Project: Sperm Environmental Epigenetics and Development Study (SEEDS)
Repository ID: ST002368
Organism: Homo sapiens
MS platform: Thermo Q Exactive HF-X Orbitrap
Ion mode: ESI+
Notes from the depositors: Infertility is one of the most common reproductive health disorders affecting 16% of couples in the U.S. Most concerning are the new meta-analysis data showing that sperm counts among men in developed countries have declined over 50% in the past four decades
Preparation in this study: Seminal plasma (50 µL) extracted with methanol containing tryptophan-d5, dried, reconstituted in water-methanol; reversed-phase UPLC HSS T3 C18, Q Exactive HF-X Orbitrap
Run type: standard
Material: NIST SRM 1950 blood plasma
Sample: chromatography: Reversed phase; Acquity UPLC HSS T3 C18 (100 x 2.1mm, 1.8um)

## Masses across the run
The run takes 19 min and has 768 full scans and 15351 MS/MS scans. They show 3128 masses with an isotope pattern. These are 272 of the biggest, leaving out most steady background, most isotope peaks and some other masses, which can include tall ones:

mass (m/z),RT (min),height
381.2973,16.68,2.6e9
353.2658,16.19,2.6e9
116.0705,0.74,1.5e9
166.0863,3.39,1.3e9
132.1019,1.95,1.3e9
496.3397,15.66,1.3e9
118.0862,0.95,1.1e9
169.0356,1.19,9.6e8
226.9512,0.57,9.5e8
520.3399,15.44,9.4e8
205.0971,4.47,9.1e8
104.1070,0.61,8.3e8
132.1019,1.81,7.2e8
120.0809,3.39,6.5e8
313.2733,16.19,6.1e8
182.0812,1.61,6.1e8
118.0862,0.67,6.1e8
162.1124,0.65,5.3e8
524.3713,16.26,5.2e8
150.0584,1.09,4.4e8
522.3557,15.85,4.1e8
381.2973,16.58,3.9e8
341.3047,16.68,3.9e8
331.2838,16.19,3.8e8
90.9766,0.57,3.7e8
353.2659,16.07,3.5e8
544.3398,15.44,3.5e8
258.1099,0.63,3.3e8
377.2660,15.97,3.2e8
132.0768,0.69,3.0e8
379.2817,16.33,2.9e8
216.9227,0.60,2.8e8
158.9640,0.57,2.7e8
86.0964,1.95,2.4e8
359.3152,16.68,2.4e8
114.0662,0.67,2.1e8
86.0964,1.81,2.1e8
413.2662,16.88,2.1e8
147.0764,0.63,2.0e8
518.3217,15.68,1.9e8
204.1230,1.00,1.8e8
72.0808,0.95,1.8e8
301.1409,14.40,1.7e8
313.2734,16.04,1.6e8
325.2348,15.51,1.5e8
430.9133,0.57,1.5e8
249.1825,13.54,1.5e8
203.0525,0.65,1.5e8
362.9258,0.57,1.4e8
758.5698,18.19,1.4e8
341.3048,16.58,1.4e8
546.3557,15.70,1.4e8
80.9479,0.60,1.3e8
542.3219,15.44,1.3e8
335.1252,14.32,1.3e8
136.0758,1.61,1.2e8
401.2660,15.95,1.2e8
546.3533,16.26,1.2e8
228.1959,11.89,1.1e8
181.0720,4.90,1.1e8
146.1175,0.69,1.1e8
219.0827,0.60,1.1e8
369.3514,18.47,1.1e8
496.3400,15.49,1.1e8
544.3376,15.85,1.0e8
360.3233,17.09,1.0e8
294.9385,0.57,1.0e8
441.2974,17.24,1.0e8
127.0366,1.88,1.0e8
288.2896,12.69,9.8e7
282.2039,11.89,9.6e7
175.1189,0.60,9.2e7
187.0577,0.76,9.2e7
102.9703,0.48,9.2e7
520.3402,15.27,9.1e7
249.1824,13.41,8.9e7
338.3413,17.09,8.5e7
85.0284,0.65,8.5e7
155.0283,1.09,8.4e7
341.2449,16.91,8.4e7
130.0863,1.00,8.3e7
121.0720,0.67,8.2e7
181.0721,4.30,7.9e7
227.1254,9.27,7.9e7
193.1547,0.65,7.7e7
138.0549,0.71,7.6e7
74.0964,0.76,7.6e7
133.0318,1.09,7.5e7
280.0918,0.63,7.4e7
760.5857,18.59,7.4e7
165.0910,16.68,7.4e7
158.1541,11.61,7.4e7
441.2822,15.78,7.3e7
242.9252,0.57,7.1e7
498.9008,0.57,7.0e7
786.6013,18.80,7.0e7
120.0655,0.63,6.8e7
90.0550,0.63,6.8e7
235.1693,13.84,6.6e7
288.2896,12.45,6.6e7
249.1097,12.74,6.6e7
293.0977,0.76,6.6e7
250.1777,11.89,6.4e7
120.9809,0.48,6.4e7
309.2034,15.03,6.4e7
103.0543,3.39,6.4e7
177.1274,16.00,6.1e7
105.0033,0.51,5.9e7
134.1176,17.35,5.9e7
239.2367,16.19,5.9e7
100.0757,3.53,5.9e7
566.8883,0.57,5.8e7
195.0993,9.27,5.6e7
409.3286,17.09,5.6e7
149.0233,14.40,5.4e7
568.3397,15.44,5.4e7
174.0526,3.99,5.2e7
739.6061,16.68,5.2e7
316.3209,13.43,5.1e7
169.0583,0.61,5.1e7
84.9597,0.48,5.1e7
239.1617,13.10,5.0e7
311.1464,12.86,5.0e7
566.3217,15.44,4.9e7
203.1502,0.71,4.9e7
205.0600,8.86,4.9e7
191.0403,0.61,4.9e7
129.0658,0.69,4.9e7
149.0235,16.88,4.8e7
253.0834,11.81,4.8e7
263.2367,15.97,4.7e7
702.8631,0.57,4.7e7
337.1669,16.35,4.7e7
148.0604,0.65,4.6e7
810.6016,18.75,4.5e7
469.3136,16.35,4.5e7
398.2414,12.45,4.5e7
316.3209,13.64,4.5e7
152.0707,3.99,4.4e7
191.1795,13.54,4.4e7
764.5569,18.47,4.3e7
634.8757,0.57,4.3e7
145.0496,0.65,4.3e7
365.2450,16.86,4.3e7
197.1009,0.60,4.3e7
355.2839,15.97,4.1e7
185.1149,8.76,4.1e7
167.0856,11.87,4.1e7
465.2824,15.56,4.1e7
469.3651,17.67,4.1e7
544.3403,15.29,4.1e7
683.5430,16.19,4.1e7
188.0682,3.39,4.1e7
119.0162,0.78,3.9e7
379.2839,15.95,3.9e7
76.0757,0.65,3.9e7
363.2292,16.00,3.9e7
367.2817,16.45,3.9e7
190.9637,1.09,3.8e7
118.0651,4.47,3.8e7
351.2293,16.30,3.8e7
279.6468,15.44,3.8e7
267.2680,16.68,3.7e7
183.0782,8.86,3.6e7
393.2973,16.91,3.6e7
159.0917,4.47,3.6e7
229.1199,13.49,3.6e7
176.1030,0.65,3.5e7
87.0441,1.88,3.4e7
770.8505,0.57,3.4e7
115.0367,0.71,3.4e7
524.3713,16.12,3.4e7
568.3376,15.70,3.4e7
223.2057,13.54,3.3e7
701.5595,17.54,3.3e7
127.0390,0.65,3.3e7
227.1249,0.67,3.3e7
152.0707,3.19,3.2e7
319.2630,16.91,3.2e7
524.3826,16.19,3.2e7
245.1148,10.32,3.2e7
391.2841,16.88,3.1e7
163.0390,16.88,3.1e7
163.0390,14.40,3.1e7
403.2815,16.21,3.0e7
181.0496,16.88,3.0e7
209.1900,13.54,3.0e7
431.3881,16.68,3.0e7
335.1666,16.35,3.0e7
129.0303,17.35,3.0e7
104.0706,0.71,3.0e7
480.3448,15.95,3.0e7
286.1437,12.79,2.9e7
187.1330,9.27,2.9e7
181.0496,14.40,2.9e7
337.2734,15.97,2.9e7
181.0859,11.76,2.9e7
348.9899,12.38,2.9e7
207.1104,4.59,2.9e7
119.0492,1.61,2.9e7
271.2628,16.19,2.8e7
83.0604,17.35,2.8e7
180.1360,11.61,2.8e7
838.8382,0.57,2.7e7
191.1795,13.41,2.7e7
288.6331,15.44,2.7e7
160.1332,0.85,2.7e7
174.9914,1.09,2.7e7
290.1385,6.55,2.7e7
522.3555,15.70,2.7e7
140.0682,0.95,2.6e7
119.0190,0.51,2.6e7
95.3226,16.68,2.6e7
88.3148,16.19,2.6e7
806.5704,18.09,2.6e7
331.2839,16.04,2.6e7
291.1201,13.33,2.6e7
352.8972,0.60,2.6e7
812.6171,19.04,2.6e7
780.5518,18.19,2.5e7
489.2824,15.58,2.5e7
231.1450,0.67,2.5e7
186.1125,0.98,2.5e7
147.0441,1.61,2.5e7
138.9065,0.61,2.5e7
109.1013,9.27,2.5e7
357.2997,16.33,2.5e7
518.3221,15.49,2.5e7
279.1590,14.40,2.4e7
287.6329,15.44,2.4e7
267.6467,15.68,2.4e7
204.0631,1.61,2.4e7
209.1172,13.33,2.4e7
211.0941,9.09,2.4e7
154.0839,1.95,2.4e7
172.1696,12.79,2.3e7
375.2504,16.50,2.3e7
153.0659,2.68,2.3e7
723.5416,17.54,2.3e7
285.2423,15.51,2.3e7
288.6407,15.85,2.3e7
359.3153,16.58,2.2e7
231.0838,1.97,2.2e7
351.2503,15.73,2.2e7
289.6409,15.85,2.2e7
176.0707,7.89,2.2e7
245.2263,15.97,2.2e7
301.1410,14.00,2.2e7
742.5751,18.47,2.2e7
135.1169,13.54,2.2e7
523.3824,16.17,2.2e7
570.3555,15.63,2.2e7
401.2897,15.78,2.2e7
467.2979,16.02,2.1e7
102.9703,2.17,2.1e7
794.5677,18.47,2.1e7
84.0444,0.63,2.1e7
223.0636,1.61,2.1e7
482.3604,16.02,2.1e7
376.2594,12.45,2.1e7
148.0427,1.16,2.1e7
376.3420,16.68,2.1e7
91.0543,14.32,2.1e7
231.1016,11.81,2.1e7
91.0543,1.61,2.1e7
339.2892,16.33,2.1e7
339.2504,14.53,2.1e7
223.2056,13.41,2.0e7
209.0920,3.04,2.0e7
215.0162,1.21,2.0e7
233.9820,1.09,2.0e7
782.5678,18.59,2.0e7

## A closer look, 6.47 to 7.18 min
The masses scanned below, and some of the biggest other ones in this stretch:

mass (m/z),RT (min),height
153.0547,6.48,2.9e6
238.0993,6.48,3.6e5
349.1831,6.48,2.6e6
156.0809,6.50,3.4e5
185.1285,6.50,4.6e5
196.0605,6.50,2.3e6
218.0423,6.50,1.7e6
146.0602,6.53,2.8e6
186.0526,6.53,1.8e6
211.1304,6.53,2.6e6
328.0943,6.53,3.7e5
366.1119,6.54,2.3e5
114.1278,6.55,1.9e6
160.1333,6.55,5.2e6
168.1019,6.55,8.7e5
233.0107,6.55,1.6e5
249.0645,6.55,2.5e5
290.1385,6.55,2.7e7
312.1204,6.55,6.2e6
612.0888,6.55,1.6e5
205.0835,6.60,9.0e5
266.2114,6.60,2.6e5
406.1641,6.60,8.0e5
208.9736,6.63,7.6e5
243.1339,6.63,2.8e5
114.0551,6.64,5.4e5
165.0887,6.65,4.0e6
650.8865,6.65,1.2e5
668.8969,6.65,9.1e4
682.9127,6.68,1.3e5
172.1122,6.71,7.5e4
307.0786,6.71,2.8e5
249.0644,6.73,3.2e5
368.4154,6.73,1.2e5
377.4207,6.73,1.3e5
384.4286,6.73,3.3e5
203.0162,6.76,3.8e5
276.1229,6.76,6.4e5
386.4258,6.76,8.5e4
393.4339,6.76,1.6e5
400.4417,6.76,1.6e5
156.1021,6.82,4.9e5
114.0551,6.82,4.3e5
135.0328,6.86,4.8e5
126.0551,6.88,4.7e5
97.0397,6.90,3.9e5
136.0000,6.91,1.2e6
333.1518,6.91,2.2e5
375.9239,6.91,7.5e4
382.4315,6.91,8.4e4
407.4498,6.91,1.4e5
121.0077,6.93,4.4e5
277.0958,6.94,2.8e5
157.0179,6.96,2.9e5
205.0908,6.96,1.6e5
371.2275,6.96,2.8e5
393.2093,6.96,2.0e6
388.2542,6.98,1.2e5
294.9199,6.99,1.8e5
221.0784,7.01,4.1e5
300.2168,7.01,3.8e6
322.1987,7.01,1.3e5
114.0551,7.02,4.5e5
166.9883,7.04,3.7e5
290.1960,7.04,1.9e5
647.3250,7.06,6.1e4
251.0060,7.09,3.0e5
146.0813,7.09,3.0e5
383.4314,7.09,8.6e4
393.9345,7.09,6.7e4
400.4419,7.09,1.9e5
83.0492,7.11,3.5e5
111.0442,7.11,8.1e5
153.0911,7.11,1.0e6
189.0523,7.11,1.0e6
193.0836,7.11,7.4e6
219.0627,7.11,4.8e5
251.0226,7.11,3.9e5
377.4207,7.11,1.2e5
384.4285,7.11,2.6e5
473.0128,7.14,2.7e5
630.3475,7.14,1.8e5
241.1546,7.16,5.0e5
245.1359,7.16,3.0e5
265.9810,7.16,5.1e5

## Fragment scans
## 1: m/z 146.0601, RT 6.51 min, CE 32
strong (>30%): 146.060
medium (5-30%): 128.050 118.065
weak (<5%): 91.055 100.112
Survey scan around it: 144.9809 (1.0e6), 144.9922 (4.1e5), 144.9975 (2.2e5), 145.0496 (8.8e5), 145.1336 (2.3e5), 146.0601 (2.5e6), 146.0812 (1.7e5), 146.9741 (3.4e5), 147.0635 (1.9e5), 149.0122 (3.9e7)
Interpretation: Composition C9H8NO+; not identified further.
Peak formulas, by exact mass:
  m/z 91.055 C7H7+ (loss of C2HNO)
  m/z 118.065 C8H8N+ (loss of CO)
  m/z 128.050 C9H6N+ (loss of H2O)
  m/z 146.060 C9H8NO+ (precursor)

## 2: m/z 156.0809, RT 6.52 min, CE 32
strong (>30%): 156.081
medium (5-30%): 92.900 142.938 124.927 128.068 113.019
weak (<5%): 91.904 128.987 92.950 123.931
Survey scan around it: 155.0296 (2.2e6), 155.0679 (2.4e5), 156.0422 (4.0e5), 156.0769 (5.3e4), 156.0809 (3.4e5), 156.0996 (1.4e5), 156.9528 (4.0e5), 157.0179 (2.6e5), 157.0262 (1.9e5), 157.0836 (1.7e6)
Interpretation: No formula scored well. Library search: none. The spectrum may be mixed.

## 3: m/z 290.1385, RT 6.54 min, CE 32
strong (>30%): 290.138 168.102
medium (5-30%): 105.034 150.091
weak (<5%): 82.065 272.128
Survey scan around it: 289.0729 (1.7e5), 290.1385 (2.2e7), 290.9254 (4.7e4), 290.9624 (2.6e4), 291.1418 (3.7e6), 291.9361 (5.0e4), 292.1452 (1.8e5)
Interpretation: Level 2: Benzoylecgonine | C16H19NO4 | [M+H]+ | CN1C2CCC1C(C(=O)O)C(OC(=O)c1ccccc1)C2.
Peak formulas, by exact mass:
  m/z 82.065 C5H8N+
  m/z 105.034 C7H5O+ benzoyl
  m/z 150.091 C9H12NO+
  m/z 168.102 C9H14NO2+ (piece *C1CC2CCC(C1C(=O)O)N2C)
  m/z 272.128 C16H18NO3+ (loss of H2O)
  m/z 290.138 C16H20NO4+ (precursor)

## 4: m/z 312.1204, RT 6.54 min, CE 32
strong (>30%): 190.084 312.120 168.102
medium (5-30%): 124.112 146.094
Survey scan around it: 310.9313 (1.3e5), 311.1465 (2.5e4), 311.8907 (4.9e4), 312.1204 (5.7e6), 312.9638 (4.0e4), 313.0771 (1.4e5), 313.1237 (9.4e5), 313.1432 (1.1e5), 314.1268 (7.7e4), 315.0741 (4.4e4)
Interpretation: Comes out with scan 3, and the two masses fit one molecule, C16H19NO4, as [M+H]+ there and [M+Na]+ here. C16H19NO4, seen as [M+Na]+; assigned to Benzoylecgonine, CN1C2CCC1C(C(=O)O)C(OC(=O)c1ccccc1)C2.
Chance of each structure for C16H19NO4 [M+Na]+:
  Benzoylecgonine, CN1C2CCC1C(C(=O)O)C(OC(=O)c1ccccc1)C2 93%
  none of these 7%
Peak formulas, by exact mass:
  m/z 124.112 C8H14N+
  m/z 146.094 C8H13NNa+
  m/z 168.102 C9H14NO2+ (piece *C1CC2CCC(C1C(=O)O)N2C)
  m/z 190.084 C9H13NNaO2+
  m/z 312.120 C16H19NNaO4+ (precursor)

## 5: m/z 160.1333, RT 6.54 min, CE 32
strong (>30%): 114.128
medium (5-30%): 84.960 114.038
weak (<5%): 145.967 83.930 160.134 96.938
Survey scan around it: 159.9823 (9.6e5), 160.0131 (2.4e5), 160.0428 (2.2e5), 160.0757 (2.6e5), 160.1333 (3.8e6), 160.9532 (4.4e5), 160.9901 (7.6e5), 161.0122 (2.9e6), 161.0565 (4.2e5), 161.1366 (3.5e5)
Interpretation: Composition C8H18NO2+; not identified further.
Peak formulas, by exact mass:
  m/z 114.128 C7H16N+ (loss of CH2O2)
  m/z 160.134 C8H18NO2+ (precursor)

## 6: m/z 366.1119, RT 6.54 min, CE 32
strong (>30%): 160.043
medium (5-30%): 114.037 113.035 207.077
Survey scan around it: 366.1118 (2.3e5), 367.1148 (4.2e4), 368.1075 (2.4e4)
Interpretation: Likely formula C16H19N3O5S ([M+H]+, ion C16H20N3O5S+).
Chance of each structure for C16H19N3O5S [M+H]+:
  amoxicillin diketopiperazine, CC1(C)SC(C2NC(=O)C(c3ccc(O)cc3)NC2=O)NC1C(=O)O 18%
  none of these 82%
Peak formulas, by exact mass:
  m/z 113.035 C4H5N2O2+
  m/z 114.037 C5H8NS+
  m/z 160.043 C6H10NO2S+
  m/z 207.077 C10H11N2O3+

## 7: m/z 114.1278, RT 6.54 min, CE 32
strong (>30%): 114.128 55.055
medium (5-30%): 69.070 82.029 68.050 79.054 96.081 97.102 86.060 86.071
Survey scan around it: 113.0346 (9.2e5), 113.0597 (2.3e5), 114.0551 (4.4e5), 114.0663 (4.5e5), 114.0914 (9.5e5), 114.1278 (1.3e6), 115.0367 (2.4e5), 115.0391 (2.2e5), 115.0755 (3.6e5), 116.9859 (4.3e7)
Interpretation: Composition C7H16N+; not identified further.
Peak formulas, by exact mass:
  m/z 55.055 C4H7+ (loss of C3H9N)
  m/z 69.070 C5H9+ (loss of C2H7N)
  m/z 97.102 C7H13+ (loss of NH3)
  m/z 114.128 C7H16N+ (precursor)

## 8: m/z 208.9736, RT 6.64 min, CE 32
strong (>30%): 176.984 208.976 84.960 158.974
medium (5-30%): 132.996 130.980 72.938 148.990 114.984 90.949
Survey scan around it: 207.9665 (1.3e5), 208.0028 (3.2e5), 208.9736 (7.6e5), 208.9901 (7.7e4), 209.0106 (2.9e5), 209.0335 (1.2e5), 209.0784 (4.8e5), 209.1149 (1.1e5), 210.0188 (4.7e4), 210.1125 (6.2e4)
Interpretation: Likely inorganic or metal-containing ion. The spectrum may be mixed.

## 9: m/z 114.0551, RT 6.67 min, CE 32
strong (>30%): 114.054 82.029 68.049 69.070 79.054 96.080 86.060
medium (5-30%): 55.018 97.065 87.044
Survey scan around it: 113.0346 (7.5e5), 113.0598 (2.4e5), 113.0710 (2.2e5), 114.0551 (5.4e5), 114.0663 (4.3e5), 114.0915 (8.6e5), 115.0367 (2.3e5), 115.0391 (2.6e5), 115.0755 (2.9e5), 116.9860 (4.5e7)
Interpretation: Likely formula C5H7NO2 ([M+H]+, ion C5H8NO2+).
Chance of each structure for C5H7NO2 [M+H]+:
  N-Methylsuccinimide, CN1C(=O)CCC1=O 12%
  none of these 88%
Peak formulas, by exact mass:
  m/z 55.018 C3H3O+ (loss of C2H5NO)
  m/z 68.049 C4H6N+ (loss of CH2O2)
  m/z 82.029 C4H4NO+ (loss of CH4O)
  m/z 86.060 C4H8NO+ (loss of CO)
  m/z 87.044 C4H7O2+ (loss of HCN)
  m/z 114.054 C5H8NO2+ (precursor)

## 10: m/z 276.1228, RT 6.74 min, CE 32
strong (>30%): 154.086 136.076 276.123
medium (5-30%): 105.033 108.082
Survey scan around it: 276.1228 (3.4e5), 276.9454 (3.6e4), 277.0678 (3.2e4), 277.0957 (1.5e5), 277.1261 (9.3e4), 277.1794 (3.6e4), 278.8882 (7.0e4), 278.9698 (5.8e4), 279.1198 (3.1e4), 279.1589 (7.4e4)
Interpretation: Composition C15H18NO4+; not identified further. Class: Benzene and substituted derivatives.
Peak formulas, by exact mass:
  m/z 105.033 C7H5O+
  m/z 108.082 C7H10N+
  m/z 136.076 C8H10NO+
  m/z 154.086 C8H12NO2+
  m/z 276.123 C15H18NO4+ (precursor)

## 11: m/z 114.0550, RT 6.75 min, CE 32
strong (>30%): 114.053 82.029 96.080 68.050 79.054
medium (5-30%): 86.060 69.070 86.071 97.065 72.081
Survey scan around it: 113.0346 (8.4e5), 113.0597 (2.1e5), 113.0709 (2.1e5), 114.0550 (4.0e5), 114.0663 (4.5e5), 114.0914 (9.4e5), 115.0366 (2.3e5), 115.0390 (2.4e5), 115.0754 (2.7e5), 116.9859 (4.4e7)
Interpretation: Likely formula C5H7NO2 ([M+H]+, ion C5H8NO2+).
Chance of each structure for C5H7NO2 [M+H]+:
  N-Methylsuccinimide, CN1C(=O)CCC1=O 12%
  none of these 88%
Peak formulas, by exact mass:
  m/z 68.050 C4H6N+ (loss of CH2O2)
  m/z 82.029 C4H4NO+ (loss of CH4O)
  m/z 86.060 C4H8NO+ (loss of CO)

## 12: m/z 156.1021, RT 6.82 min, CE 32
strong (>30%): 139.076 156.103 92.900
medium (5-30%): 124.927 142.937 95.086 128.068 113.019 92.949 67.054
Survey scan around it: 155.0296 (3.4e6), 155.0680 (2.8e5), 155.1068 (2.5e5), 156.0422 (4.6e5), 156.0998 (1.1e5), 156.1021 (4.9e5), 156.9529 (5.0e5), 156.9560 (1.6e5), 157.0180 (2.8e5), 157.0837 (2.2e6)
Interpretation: Ion formula probably C8H14NO2+. The spectrum may be mixed.

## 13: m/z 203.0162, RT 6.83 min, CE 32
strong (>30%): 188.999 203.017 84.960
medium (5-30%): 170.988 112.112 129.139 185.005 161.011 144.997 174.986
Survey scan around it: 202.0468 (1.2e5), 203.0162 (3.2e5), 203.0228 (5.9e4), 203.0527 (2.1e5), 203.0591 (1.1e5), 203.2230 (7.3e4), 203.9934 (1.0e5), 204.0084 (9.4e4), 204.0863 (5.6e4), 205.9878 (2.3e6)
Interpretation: Ion formula probably C5H8NaO7+. This spectrum alone may not be enough to confirm it. The spectrum may be mixed.

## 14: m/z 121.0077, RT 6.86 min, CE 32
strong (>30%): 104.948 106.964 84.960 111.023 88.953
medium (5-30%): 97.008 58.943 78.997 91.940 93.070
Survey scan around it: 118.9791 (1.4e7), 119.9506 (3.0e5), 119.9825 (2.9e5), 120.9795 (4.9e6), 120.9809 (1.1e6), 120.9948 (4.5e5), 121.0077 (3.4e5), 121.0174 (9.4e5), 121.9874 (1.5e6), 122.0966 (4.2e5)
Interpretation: Likely inorganic or metal-containing ion. The spectrum may be mixed.

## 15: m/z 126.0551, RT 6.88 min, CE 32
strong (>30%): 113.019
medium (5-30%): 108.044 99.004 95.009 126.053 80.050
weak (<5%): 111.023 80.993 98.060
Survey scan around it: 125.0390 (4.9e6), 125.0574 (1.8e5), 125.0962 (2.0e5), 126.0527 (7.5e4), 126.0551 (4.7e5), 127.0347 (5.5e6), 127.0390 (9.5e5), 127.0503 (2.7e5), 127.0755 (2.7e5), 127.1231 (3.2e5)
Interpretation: Ion formula probably C6H8NO2+. Much of the strong signal is not assigned to this ion. The spectrum may be mixed.

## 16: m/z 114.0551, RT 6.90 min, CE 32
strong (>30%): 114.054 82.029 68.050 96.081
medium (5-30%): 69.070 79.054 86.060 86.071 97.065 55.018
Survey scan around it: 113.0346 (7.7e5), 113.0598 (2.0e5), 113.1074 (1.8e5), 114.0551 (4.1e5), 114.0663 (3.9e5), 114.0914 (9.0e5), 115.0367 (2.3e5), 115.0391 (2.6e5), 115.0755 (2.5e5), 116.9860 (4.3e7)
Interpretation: Likely formula C5H7NO2 ([M+H]+, ion C5H8NO2+).
Chance of each structure for C5H7NO2 [M+H]+:
  N-Methylsuccinimide, CN1C(=O)CCC1=O 12%
  none of these 88%
Peak formulas, by exact mass:
  m/z 55.018 C3H3O+ (loss of C2H5NO)
  m/z 68.050 C4H6N+ (loss of CH2O2)
  m/z 82.029 C4H4NO+ (loss of CH4O)
  m/z 86.060 C4H8NO+ (loss of CO)
  m/z 114.054 C5H8NO2+ (precursor)

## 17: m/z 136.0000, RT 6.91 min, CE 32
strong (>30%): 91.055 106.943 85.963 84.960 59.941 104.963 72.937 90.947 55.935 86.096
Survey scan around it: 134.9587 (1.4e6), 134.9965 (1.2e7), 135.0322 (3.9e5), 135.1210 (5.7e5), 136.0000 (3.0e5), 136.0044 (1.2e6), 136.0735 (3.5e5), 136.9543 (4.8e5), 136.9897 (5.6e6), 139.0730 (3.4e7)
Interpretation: Likely inorganic or metal-containing ion. The spectrum may be mixed.

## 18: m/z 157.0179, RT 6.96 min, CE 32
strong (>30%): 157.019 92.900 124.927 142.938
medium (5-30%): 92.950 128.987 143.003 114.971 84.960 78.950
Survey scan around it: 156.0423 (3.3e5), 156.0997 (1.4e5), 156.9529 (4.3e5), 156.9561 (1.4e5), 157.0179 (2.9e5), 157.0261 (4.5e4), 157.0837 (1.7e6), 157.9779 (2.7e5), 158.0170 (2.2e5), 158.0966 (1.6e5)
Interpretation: Likely inorganic or metal-containing ion. The spectrum may be mixed.

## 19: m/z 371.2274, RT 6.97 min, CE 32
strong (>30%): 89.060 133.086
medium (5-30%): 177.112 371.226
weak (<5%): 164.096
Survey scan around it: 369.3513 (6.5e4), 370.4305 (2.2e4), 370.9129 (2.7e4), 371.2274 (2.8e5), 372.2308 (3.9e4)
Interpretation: C16H34O9, seen as [M+H]+; assigned to Octaethylene glycol, OCCOCCOCCOCCOCCOCCOCCOCCO. Class: Organooxygen compounds.
Chance of each structure for C16H34O9 [M+H]+:
  Octaethylene glycol, OCCOCCOCCOCCOCCOCCOCCOCCO 92%
  none of these 8%
Peak formulas, by exact mass:
  m/z 89.060 C4H9O2+ (piece *CCOCCO)
  m/z 133.086 C6H13O3+ (piece *CCOCCOCCO)
  m/z 177.112 C8H17O4+ (piece *CCOCCOCCOCCO)
  m/z 371.226 C16H35O9+ (precursor)

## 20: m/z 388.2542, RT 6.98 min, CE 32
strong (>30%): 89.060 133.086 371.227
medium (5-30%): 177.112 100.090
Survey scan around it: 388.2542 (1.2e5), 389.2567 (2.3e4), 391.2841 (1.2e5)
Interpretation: C16H34O9, seen as [M+NH4]+; assigned to Octaethylene glycol, OCCOCCOCCOCCOCCOCCOCCOCCO.
Chance of each structure for C16H34O9 [M+NH4]+:
  Octaethylene glycol, OCCOCCOCCOCCOCCOCCOCCOCCO 91%
  none of these 9%
Peak formulas, by exact mass:
  m/z 89.060 C4H9O2+ (piece *CCOCCO)
  m/z 133.086 C6H13O3+ (piece *CCOCCOCCO)
  m/z 177.112 C8H17O4+ (piece *CCOCCOCCOCCO)
  m/z 371.227 C16H35O9+ (loss of NH3)

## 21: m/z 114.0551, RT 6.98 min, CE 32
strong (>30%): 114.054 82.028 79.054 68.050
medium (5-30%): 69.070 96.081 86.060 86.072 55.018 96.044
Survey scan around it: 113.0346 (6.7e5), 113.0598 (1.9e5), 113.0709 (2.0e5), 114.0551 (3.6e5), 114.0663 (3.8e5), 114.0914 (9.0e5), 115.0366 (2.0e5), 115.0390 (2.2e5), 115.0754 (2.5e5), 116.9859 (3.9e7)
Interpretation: Likely formula C5H7NO2 ([M+H]+, ion C5H8NO2+).
Chance of each structure for C5H7NO2 [M+H]+:
  N-Methylsuccinimide, CN1C(=O)CCC1=O 12%
  none of these 88%
Peak formulas, by exact mass:
  m/z 55.018 C3H3O+ (loss of C2H5NO)
  m/z 68.050 C4H6N+ (loss of CH2O2)
  m/z 82.028 C4H4NO+ (loss of CH4O)
  m/z 86.060 C4H8NO+ (loss of CO)
  m/z 96.044 C5H6NO+ (loss of H2O)
  m/z 114.054 C5H8NO2+ (precursor)

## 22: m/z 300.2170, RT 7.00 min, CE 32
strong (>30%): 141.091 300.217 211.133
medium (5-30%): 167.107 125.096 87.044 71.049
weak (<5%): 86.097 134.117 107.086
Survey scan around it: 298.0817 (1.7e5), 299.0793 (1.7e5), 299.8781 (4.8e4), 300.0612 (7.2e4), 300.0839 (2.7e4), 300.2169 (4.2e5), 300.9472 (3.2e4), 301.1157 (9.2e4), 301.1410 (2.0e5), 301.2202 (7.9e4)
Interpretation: Composition C16H30NO4+; not identified further.
Peak formulas, by exact mass:
  m/z 71.049 C4H7O+
  m/z 86.097 C5H12N+
  m/z 87.044 C4H7O2+
  m/z 125.096 C8H13O+
  m/z 134.117 C6H16NO2+
  m/z 141.091 C8H13O2+
  m/z 167.107 C10H15O2+
  m/z 211.133 C12H19O3+ (loss of C4H11NO)
  m/z 300.217 C16H30NO4+ (precursor)

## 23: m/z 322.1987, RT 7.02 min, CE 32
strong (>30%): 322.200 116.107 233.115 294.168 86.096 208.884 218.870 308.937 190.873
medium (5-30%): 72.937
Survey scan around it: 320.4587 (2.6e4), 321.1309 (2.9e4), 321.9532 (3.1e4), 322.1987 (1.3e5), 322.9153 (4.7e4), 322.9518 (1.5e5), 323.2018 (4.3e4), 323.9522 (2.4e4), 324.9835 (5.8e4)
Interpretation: Composition C16H29NNaO4+; not identified further. This ion alone may not settle the call.
Peak formulas, by exact mass:
  m/z 86.096 C5H12N+
  m/z 116.107 C6H14NO+
  m/z 233.115 C12H18NaO3+ (loss of C4H11NO)
  m/z 294.168 C14H25NNaO4+ (loss of C2H4)
  m/z 322.200 C16H29NNaO4+ (precursor)

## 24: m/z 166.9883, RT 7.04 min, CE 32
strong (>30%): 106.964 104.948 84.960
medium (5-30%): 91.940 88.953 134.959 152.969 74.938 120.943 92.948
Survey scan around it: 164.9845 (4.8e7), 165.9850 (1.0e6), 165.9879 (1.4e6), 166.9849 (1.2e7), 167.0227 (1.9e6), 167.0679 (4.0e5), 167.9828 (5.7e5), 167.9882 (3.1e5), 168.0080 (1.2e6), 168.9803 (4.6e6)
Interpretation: Likely inorganic or metal-containing ion. The spectrum may be mixed.

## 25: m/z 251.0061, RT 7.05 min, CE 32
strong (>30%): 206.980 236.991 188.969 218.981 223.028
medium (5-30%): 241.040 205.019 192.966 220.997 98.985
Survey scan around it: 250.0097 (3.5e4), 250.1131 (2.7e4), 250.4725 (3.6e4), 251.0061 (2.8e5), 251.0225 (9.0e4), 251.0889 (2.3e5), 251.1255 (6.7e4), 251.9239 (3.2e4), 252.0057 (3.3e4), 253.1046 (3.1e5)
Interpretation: Likely inorganic or metal-containing ion. A better scan would help confirm this. The spectrum may be mixed.

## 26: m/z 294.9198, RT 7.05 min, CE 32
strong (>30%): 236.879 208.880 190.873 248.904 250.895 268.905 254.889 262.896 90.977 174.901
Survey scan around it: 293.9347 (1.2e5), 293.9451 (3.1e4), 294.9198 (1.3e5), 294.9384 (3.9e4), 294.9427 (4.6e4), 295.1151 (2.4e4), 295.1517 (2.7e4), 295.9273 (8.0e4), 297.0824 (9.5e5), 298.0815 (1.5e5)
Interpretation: Likely inorganic or metal-containing ion. The spectrum may be mixed.

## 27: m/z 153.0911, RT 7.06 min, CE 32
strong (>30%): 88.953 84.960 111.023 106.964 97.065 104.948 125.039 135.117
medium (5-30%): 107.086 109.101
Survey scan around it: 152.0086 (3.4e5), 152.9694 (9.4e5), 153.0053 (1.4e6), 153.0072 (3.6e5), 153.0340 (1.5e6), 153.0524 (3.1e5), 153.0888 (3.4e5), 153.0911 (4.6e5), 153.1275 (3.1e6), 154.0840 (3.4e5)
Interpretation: Ion formula probably C9H13O2+. Much of the strong signal is not assigned to this ion. The spectrum may be mixed.

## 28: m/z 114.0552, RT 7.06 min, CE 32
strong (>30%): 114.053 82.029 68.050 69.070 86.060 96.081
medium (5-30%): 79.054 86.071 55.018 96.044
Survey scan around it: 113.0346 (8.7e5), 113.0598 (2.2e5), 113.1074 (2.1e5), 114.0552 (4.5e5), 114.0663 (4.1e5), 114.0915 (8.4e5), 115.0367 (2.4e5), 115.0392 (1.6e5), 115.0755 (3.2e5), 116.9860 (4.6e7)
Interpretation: Likely formula C5H7NO2 ([M+H]+, ion C5H8NO2+).
Chance of each structure for C5H7NO2 [M+H]+:
  N-Methylsuccinimide, CN1C(=O)CCC1=O 12%
  none of these 88%
Peak formulas, by exact mass:
  m/z 55.018 C3H3O+ (loss of C2H5NO)
  m/z 68.050 C4H6N+ (loss of CH2O2)
  m/z 82.029 C4H4NO+ (loss of CH4O)
  m/z 86.060 C4H8NO+ (loss of CO)
  m/z 96.044 C5H6NO+ (loss of H2O)

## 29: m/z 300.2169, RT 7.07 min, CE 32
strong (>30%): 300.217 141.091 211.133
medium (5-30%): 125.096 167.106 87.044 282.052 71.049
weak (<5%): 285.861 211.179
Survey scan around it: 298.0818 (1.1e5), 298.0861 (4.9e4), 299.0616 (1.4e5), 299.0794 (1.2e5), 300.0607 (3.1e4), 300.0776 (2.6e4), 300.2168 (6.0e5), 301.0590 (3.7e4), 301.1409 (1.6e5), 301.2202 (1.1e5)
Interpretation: Composition C16H30NO4+; not identified further.
Peak formulas, by exact mass:
  m/z 71.049 C4H7O+
  m/z 87.044 C4H7O2+
  m/z 125.096 C8H13O+
  m/z 141.091 C8H13O2+
  m/z 167.106 C10H15O2+
  m/z 211.133 C12H19O3+ (loss of C4H11NO)
  m/z 300.217 C16H30NO4+ (precursor)

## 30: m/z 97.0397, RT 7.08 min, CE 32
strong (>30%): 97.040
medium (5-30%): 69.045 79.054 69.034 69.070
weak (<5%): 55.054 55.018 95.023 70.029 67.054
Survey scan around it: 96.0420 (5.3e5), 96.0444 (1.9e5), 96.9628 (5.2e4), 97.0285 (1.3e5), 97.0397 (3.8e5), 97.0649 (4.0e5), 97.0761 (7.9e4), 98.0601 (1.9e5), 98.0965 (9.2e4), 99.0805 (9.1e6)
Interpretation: Likely formula C4H4N2O ([M+H]+, ion C4H5N2O+). The spectrum may be mixed.

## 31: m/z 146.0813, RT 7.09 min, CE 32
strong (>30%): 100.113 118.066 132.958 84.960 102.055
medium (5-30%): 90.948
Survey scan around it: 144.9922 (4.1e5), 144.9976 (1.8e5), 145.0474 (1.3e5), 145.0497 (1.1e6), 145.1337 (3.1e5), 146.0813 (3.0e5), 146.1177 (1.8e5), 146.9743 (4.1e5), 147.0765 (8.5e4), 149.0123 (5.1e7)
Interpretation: Ion formula probably C6H12NO3+. The spectrum may be mixed.

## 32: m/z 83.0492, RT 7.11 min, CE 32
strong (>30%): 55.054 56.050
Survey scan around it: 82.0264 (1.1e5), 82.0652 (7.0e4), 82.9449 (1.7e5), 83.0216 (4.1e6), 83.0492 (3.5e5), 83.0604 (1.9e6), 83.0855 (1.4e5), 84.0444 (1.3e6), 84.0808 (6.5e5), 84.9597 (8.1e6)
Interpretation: Composition C5H7O+; not identified further.
Peak formulas, by exact mass:
  m/z 55.054 C4H7+ (loss of CO)

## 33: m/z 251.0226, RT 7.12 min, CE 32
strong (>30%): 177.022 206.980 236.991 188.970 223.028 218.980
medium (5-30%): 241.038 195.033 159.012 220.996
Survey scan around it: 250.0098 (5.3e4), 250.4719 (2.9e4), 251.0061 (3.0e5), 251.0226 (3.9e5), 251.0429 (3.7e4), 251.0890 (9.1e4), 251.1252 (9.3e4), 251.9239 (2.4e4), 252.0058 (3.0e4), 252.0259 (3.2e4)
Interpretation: Precursor loses CO to 223.028, C2H2O3 to 177.022. No formula scored well. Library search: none. The spectrum may be mixed.

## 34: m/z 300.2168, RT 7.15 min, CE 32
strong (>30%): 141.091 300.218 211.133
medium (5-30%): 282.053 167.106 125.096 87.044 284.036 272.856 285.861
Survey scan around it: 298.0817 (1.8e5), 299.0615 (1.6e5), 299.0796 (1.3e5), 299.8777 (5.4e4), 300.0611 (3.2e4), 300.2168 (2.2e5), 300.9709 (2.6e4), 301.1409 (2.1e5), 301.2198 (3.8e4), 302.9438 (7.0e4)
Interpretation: Composition C16H30NO4+; not identified further.
Peak formulas, by exact mass:
  m/z 87.044 C4H7O2+
  m/z 125.096 C8H13O+
  m/z 141.091 C8H13O2+
  m/z 167.106 C10H15O2+
  m/z 211.133 C12H19O3+ (loss of C4H11NO)
  m/z 300.218 C16H30NO4+ (precursor)

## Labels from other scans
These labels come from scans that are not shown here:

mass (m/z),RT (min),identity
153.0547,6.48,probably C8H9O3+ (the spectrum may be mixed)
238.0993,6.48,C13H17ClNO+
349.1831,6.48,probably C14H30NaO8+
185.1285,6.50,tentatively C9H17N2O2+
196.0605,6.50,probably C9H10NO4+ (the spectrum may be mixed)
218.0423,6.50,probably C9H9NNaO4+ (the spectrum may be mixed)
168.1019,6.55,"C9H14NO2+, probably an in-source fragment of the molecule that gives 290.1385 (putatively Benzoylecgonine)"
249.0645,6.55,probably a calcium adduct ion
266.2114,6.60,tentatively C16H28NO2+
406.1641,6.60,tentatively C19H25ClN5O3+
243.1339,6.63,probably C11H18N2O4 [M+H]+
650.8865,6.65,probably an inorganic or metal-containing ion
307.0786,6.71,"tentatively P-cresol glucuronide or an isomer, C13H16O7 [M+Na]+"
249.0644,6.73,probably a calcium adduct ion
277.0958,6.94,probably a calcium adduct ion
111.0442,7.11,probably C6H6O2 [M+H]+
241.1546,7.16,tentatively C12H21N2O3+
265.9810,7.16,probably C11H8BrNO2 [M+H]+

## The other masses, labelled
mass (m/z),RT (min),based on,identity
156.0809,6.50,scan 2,not assigned
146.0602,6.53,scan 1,C9H8NO+
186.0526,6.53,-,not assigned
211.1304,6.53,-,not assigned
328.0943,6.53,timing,probably [M+K]+ of the molecule that gives 290.1385 (putatively Benzoylecgonine)
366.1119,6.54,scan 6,probably C16H19N3O5S [M+H]+
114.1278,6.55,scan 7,C7H16N+
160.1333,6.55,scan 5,C8H18NO2+
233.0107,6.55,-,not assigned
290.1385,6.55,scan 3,"putatively Benzoylecgonine, C16H19NO4 [M+H]+"
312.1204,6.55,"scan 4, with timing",probably [M+Na]+ of the molecule that gives 290.1385 (putatively Benzoylecgonine)
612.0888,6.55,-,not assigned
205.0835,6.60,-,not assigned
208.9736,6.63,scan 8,probably an inorganic or metal-containing ion
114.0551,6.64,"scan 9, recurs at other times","probably C5H7NO2 [M+H]+ (perhaps background, or a peak's tail)"
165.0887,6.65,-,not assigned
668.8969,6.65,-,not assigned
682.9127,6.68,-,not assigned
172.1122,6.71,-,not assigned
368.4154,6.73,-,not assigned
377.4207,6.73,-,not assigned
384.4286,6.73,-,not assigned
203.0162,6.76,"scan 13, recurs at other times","tentatively C5H8NaO7+ (the spectrum may be mixed) (perhaps background, or a peak's tail)"
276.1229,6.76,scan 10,C15H18NO4+
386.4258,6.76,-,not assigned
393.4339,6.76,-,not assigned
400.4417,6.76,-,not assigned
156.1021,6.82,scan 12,tentatively C8H14NO2+ (the spectrum may be mixed)
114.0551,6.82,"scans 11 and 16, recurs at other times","probably C5H7NO2 [M+H]+ (perhaps background, or a peak's tail)"
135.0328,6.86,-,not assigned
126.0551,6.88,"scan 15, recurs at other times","tentatively C6H8NO2+ (the spectrum may be mixed) (perhaps background, or a peak's tail)"
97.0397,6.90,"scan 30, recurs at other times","probably C4H4N2O [M+H]+ (the spectrum may be mixed) (perhaps background, or a peak's tail)"
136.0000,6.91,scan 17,probably an inorganic or metal-containing ion
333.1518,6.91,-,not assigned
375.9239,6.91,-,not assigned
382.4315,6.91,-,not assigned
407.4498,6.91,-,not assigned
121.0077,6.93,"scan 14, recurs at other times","probably an inorganic or metal-containing ion (perhaps background, or a peak's tail)"
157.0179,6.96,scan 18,probably an inorganic or metal-containing ion
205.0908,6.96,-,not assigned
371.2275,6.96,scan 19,"Octaethylene glycol, C16H34O9 [M+H]+, usually a lab contaminant"
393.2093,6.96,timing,"probably [M+Na]+ of the molecule that gives 371.2275 (Octaethylene glycol), usually a lab contaminant"
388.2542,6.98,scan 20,"Octaethylene glycol, C16H34O9 [M+NH4]+, usually a lab contaminant"
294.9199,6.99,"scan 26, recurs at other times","probably an inorganic or metal-containing ion (perhaps background, or a peak's tail)"
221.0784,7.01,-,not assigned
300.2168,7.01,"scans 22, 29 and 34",C16H30NO4+
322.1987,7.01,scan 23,probably C16H29NNaO4+
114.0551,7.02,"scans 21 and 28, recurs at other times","probably C5H7NO2 [M+H]+ (perhaps background, or a peak's tail)"
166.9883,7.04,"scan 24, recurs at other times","probably an inorganic or metal-containing ion (perhaps background, or a peak's tail)"
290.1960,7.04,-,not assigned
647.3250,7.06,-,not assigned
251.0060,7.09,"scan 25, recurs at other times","probably an inorganic or metal-containing ion (perhaps background, or a peak's tail)"
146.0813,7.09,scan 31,tentatively C6H12NO3+ (the spectrum may be mixed)
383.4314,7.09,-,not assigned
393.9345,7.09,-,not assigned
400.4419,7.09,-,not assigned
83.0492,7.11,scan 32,C5H7O+
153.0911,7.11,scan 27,tentatively C9H13O2+ (the spectrum may be mixed)
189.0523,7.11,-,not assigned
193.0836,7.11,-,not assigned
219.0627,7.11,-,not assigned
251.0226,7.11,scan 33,not assigned
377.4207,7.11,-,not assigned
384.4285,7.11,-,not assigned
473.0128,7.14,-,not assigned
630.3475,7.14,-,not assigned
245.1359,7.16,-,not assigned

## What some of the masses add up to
- At 6.55 min, 4 masses probably come from one molecule, putatively Benzoylecgonine (C16H19NO4): 290.1385 [M+H]+, 312.1204 [M+Na]+, 328.0943 [M+K]+ and 168.1019 fragment.
- At 6.96 min, 2 masses probably come from one molecule, Octaethylene glycol (C16H34O9), usually a lab contaminant: 371.2275 [M+H]+ and 393.2093 [M+Na]+.